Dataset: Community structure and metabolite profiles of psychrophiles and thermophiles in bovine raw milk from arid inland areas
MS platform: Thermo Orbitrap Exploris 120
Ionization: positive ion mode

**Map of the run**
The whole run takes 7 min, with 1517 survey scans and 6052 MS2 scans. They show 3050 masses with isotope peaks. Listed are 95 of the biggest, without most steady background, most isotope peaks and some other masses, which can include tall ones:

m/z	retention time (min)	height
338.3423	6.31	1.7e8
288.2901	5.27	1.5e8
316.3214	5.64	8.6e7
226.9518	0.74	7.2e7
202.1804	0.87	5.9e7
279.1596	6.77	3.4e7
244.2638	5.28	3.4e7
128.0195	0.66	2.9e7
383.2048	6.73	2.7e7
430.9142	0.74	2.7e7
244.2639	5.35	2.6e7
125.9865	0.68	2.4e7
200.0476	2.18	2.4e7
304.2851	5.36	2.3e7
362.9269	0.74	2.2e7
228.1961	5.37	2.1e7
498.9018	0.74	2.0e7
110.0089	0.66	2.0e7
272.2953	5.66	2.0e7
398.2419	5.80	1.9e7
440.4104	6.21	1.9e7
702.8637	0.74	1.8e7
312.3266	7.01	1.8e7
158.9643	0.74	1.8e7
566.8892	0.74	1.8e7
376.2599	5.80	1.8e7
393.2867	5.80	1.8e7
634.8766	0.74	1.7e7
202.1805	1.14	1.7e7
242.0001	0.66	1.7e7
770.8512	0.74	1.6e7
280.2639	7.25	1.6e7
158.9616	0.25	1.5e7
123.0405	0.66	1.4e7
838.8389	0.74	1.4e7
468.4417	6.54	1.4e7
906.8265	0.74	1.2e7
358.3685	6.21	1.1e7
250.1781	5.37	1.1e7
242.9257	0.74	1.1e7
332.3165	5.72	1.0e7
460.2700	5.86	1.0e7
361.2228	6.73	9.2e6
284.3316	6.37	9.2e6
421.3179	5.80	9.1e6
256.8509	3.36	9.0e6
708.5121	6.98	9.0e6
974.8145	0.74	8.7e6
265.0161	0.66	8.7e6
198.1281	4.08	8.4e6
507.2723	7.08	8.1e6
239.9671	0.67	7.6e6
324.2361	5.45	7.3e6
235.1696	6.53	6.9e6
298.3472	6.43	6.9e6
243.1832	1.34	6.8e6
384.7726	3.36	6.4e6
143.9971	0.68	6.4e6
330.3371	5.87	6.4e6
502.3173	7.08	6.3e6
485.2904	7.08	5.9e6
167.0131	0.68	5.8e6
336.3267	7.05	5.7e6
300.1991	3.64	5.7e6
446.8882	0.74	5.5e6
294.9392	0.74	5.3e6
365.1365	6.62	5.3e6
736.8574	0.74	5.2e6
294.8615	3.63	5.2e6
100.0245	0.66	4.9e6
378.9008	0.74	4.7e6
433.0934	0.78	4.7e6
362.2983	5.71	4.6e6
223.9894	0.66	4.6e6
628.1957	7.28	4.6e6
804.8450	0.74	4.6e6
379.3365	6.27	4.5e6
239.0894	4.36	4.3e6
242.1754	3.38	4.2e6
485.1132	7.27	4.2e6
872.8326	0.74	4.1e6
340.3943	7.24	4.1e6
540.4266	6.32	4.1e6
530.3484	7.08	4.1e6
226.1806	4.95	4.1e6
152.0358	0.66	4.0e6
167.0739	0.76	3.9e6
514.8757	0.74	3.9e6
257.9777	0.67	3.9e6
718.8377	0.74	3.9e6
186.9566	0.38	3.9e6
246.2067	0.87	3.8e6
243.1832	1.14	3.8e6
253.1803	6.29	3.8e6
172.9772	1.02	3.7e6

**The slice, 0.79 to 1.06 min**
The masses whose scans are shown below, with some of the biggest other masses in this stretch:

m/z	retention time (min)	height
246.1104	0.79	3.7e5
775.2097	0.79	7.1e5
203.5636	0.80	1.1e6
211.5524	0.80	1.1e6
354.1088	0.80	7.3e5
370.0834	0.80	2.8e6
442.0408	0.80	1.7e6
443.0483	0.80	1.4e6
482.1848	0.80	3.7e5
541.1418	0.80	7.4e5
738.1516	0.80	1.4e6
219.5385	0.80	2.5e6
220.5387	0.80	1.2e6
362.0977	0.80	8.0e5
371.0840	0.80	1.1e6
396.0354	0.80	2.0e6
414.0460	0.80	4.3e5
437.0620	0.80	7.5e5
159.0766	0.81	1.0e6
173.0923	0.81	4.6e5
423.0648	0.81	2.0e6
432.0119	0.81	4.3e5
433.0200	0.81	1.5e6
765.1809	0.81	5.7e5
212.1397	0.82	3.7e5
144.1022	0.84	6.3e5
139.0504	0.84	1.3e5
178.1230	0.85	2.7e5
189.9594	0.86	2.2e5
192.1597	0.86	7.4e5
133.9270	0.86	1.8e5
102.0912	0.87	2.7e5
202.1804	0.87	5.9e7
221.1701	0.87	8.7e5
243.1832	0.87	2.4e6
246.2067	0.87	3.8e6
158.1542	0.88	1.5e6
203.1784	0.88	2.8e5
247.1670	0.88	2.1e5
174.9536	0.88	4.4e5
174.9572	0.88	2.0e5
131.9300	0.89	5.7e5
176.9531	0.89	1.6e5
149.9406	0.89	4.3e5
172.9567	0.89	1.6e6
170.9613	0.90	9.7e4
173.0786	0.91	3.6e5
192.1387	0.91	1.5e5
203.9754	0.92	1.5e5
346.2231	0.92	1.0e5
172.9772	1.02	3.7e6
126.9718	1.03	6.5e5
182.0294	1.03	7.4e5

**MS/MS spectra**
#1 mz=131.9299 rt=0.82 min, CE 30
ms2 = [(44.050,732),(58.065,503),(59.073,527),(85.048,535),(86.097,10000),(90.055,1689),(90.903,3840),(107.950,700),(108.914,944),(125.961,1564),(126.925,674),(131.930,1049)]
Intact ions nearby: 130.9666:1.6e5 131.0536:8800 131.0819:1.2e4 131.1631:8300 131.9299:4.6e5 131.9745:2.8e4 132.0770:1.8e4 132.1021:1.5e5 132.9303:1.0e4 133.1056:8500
Reads as inorganic or metal-containing ion. (p = 0.80)

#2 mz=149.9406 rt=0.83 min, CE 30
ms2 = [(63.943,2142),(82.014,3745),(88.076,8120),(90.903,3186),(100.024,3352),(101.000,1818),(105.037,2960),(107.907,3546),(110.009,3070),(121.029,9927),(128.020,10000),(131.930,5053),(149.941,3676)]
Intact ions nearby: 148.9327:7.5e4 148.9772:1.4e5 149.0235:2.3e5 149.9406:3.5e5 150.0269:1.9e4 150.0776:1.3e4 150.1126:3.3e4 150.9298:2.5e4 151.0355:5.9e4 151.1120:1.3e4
Neutral losses: H2O to 131.930. Formula: undetermined. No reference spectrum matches.

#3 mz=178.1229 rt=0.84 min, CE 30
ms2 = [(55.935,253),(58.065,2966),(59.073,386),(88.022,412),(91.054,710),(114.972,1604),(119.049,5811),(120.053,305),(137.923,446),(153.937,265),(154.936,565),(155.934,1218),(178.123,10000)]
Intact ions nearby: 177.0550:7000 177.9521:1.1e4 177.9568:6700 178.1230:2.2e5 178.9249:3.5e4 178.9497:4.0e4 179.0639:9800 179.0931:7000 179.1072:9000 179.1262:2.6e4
Ion formula C11H16NO+; adduct and structure open. A better scan would help confirm this. (p = 0.96).
Fragment ions: 58.065 = C3H8N+ (C8H8O lost) | 91.054 = C7H7+ (C4H9NO lost) | 119.049 = C8H7O+ (C3H9N lost) | 178.123 = C11H16NO+ (precursor)

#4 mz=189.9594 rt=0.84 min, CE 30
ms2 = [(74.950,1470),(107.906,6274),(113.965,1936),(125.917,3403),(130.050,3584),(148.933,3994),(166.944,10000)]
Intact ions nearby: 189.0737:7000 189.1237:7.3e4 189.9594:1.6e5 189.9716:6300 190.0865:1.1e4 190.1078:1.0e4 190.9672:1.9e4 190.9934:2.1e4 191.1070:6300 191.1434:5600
Reads as inorganic or metal-containing ion. (p = 0.80)

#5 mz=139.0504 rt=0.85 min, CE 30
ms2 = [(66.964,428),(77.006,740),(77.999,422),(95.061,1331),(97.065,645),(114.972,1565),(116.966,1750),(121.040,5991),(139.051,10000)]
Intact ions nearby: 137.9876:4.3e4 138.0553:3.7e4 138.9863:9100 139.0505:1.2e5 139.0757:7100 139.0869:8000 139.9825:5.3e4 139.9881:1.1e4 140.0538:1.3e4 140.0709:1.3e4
[M+H]+ of C6H6N2O2; best candidate, uncertain: Urocanic acid, O=C(O)C=Cc1cnc[nH]1. (p = 0.53).
Chance of each structure for C6H6N2O2 [M+H]+: Urocanic acid, O=C(O)C=Cc1cnc[nH]1: 0.53 | 1H-1,3-diazepine-5-carboxylic acid, O=C(O)C1=CN=CNC=C1: 0.04 | 2-aminonicotinic acid, Nc1ncccc1C(=O)O: 0.04 | other: 0.39
Fragment ions: 95.061 = C5H7N2+ (CO2 lost) | 121.040 = C6H5N2O+ (H2O lost) | 139.051 = C6H7N2O2+ (precursor)

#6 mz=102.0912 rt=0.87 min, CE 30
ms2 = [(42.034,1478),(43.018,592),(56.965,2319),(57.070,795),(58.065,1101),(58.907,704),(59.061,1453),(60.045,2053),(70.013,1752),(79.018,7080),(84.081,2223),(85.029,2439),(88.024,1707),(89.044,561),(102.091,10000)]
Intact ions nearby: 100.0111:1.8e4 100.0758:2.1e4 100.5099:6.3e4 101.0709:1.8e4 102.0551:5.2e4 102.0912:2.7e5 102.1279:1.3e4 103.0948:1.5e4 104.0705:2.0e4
Tentative composition C5H12NO+. A better scan would help confirm this.

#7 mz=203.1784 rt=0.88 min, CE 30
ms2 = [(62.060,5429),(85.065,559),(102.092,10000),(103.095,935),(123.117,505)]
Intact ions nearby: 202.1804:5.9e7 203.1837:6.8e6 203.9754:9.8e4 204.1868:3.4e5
The ion at 102.092 would be the monomer if this is a proton-bound dimer. Fragments with one fitting formula: 123.117 C9H15+. Formula: undetermined. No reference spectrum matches. The spectrum may be mixed.

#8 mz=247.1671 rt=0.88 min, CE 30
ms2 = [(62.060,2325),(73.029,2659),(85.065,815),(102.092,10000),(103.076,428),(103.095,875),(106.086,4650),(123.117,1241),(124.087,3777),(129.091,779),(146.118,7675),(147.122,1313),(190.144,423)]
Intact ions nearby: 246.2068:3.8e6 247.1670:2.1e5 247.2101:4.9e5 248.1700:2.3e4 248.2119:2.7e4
Tentative composition C12H19N6+. The call may need more than this one scan. Some main peaks are unassigned, so the spectrum may be mixed. The spectrum may be mixed.

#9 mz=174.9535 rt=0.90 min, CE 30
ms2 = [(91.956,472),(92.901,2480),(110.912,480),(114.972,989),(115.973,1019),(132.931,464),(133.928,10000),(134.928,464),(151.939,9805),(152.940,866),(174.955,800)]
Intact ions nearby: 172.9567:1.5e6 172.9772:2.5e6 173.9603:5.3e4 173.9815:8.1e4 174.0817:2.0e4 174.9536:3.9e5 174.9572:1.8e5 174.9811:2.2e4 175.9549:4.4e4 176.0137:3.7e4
Reads as inorganic or metal-containing ion. (p = 0.80)

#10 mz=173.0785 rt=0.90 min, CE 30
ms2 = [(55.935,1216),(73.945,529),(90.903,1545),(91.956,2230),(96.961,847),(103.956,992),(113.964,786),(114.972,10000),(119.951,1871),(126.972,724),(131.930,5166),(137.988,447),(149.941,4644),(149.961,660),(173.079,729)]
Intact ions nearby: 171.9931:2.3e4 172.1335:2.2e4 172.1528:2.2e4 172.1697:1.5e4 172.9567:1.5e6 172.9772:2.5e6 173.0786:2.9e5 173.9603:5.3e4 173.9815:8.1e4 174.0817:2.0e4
Reads as inorganic or metal-containing ion. (p = 0.80) The spectrum may be mixed.

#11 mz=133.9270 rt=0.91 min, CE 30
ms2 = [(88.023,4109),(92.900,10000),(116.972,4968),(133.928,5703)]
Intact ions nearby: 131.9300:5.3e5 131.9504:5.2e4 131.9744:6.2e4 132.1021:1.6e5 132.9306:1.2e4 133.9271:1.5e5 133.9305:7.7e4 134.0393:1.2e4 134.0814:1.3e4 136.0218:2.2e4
Reads as inorganic or metal-containing ion. A better scan would help confirm this. (p = 0.78)

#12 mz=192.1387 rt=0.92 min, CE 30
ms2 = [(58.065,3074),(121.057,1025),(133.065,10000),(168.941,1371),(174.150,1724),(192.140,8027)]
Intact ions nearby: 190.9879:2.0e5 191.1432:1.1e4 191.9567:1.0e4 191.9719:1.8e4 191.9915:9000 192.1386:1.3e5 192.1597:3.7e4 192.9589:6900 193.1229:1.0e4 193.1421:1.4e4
Ion C12H18NO+, likely [M+H]+ of C12H17NO; structure open. (p = 0.79).
Fragment ions: 58.065 = C3H8N+ (C9H10O lost) | 133.065 = C9H9O+ (C3H9N lost) | 192.140 = C12H18NO+ (precursor)

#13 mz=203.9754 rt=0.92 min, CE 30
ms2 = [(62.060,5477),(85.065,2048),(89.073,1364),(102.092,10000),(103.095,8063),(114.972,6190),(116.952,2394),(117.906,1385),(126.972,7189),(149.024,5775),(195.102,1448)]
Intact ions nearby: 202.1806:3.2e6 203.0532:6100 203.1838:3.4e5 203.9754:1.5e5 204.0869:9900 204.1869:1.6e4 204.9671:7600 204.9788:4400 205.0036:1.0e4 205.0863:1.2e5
Formula: undetermined. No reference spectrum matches. The spectrum may be mixed.

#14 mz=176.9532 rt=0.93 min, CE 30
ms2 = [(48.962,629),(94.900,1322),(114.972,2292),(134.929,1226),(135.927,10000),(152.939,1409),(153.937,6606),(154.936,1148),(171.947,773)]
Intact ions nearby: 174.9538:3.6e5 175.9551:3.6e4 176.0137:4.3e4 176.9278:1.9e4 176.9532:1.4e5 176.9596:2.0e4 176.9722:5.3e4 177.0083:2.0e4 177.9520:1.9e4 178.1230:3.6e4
Reads as inorganic or metal-containing ion. (p = 0.80)

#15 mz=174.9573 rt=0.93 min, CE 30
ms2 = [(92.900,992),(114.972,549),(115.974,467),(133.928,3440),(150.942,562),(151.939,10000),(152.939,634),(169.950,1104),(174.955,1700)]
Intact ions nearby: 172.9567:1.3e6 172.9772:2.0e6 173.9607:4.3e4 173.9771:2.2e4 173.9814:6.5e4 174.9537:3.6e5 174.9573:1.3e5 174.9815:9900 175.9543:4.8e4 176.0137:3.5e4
Reads as inorganic or metal-containing ion. (p = 0.80) The spectrum may be mixed.

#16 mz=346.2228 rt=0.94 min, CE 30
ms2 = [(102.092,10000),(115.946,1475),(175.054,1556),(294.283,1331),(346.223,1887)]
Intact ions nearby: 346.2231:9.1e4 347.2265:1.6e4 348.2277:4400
Tentative composition C17H32NO6+. (p = 0.51).
Fragment ions: 102.092 = C5H12NO+ | 346.223 = C17H32NO6+ (precursor)

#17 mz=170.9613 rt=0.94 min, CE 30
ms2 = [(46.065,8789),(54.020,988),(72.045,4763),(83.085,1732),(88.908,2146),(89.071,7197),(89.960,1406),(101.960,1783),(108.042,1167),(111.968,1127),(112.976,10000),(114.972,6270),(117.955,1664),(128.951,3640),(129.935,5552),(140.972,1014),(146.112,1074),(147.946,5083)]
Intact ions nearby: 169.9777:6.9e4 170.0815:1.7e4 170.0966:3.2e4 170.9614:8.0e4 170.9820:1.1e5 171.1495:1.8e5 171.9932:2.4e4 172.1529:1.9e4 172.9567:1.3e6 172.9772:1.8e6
Reads as inorganic or metal-containing ion. (p = 0.65) The spectrum may be mixed.

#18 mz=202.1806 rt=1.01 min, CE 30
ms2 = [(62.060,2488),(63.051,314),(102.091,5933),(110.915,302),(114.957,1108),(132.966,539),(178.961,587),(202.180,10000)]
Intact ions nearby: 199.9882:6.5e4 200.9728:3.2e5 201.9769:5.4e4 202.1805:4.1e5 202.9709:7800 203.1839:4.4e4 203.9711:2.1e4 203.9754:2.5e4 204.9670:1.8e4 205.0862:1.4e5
Likely 4-Hydroxy-1-(2-hydroxyethyl)-2,2,6,6-tetramethylpiperidine, CC1(C)CC(O)CC(C)(C)N1CCO (C11H23NO2, [M+H]+). (p = 0.75). Likely class: Piperidines.
Chance of each structure for C11H23NO2 [M+H]+: 4-Hydroxy-1-(2-hydroxyethyl)-2,2,6,6-tetramethylpiperidine, CC1(C)CC(O)CC(C)(C)N1CCO: 0.75 | 1-(2-hydroxyethyl)-2,2,5,6-tetramethylpiperidin-4-ol, CC1C(O)CC(C)(C)N(CCO)C1C: 0.04 | 1-(2-hydroxyethyl)-2,2,5,5-tetramethylpiperidin-4-ol, CC1(C)CN(CCO)C(C)(C)CC1O: 0.04 | other: 0.17
Fragment ions: 62.060 = C2H8NO+ (C9H16O lost) | 102.091 = C5H12NO+ (C6H12O lost) | 202.180 = C11H24NO2+ (precursor)

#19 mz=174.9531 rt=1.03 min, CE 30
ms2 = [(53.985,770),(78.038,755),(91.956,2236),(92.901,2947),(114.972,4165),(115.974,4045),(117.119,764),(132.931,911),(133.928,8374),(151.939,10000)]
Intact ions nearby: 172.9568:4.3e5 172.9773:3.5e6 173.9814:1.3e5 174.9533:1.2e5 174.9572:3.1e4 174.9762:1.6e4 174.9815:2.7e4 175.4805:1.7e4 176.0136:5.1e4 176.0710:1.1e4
Reads as inorganic or metal-containing ion. (p = 0.80)

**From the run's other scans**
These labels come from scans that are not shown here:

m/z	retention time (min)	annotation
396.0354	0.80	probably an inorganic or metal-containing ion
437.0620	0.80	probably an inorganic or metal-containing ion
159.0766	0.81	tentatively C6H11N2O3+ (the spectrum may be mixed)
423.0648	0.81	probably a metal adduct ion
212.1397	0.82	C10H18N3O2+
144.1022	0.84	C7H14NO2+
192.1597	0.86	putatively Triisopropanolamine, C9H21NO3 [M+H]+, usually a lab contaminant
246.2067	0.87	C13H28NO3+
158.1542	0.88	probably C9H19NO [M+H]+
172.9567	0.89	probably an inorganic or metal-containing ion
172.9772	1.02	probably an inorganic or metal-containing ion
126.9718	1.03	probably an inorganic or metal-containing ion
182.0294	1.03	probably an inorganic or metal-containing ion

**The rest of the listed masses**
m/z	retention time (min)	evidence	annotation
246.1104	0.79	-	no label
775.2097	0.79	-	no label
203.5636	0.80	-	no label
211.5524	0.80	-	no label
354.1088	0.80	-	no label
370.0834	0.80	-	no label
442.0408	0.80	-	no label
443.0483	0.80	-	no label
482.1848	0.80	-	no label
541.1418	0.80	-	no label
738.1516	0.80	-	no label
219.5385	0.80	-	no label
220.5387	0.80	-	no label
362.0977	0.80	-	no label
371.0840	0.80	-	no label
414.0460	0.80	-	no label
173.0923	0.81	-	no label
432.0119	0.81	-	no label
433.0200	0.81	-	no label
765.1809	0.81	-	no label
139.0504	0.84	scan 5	tentatively Urocanic acid, C6H6N2O2 [M+H]+
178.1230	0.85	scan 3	probably C11H16NO+
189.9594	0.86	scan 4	probably an inorganic or metal-containing ion
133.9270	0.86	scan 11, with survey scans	probably an isotope peak of 131.9300
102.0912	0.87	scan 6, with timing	C5H12NO+, probably an in-source fragment of the molecule that gives 202.1804 (C11H23NO2), usually a lab contaminant
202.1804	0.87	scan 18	likely 4-Hydroxy-1-(2-hydroxyethyl)-2,2,6,6-tetramethylpiperidine, C11H23NO2 [M+H]+, usually a lab contaminant
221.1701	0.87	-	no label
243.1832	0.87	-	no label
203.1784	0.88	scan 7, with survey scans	probably an isotope peak of 202.1804
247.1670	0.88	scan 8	tentatively C12H19N6+ (the spectrum may be mixed)
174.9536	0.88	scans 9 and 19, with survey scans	probably an isotope peak of 172.9567
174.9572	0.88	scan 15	probably an inorganic or metal-containing ion
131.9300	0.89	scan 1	probably an inorganic or metal-containing ion
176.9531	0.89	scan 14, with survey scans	probably an isotope peak of 174.9572
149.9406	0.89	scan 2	no label
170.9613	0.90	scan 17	probably an inorganic or metal-containing ion
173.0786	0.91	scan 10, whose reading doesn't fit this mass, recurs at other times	no label (perhaps background, or a peak's tail)
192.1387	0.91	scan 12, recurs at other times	probably C12H17NO [M+H]+ (perhaps background, or a peak's tail)
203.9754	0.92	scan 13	no label
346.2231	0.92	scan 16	tentatively C17H32NO6+

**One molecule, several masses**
- At 0.87 min, 2 masses probably come from one molecule, likely 4-Hydroxy-1-(2-hydroxyethyl)-2,2,6,6-tetramethylpiperidine (C11H23NO2), usually a lab contaminant: 202.1804 [M+H]+ and 102.0912 fragment.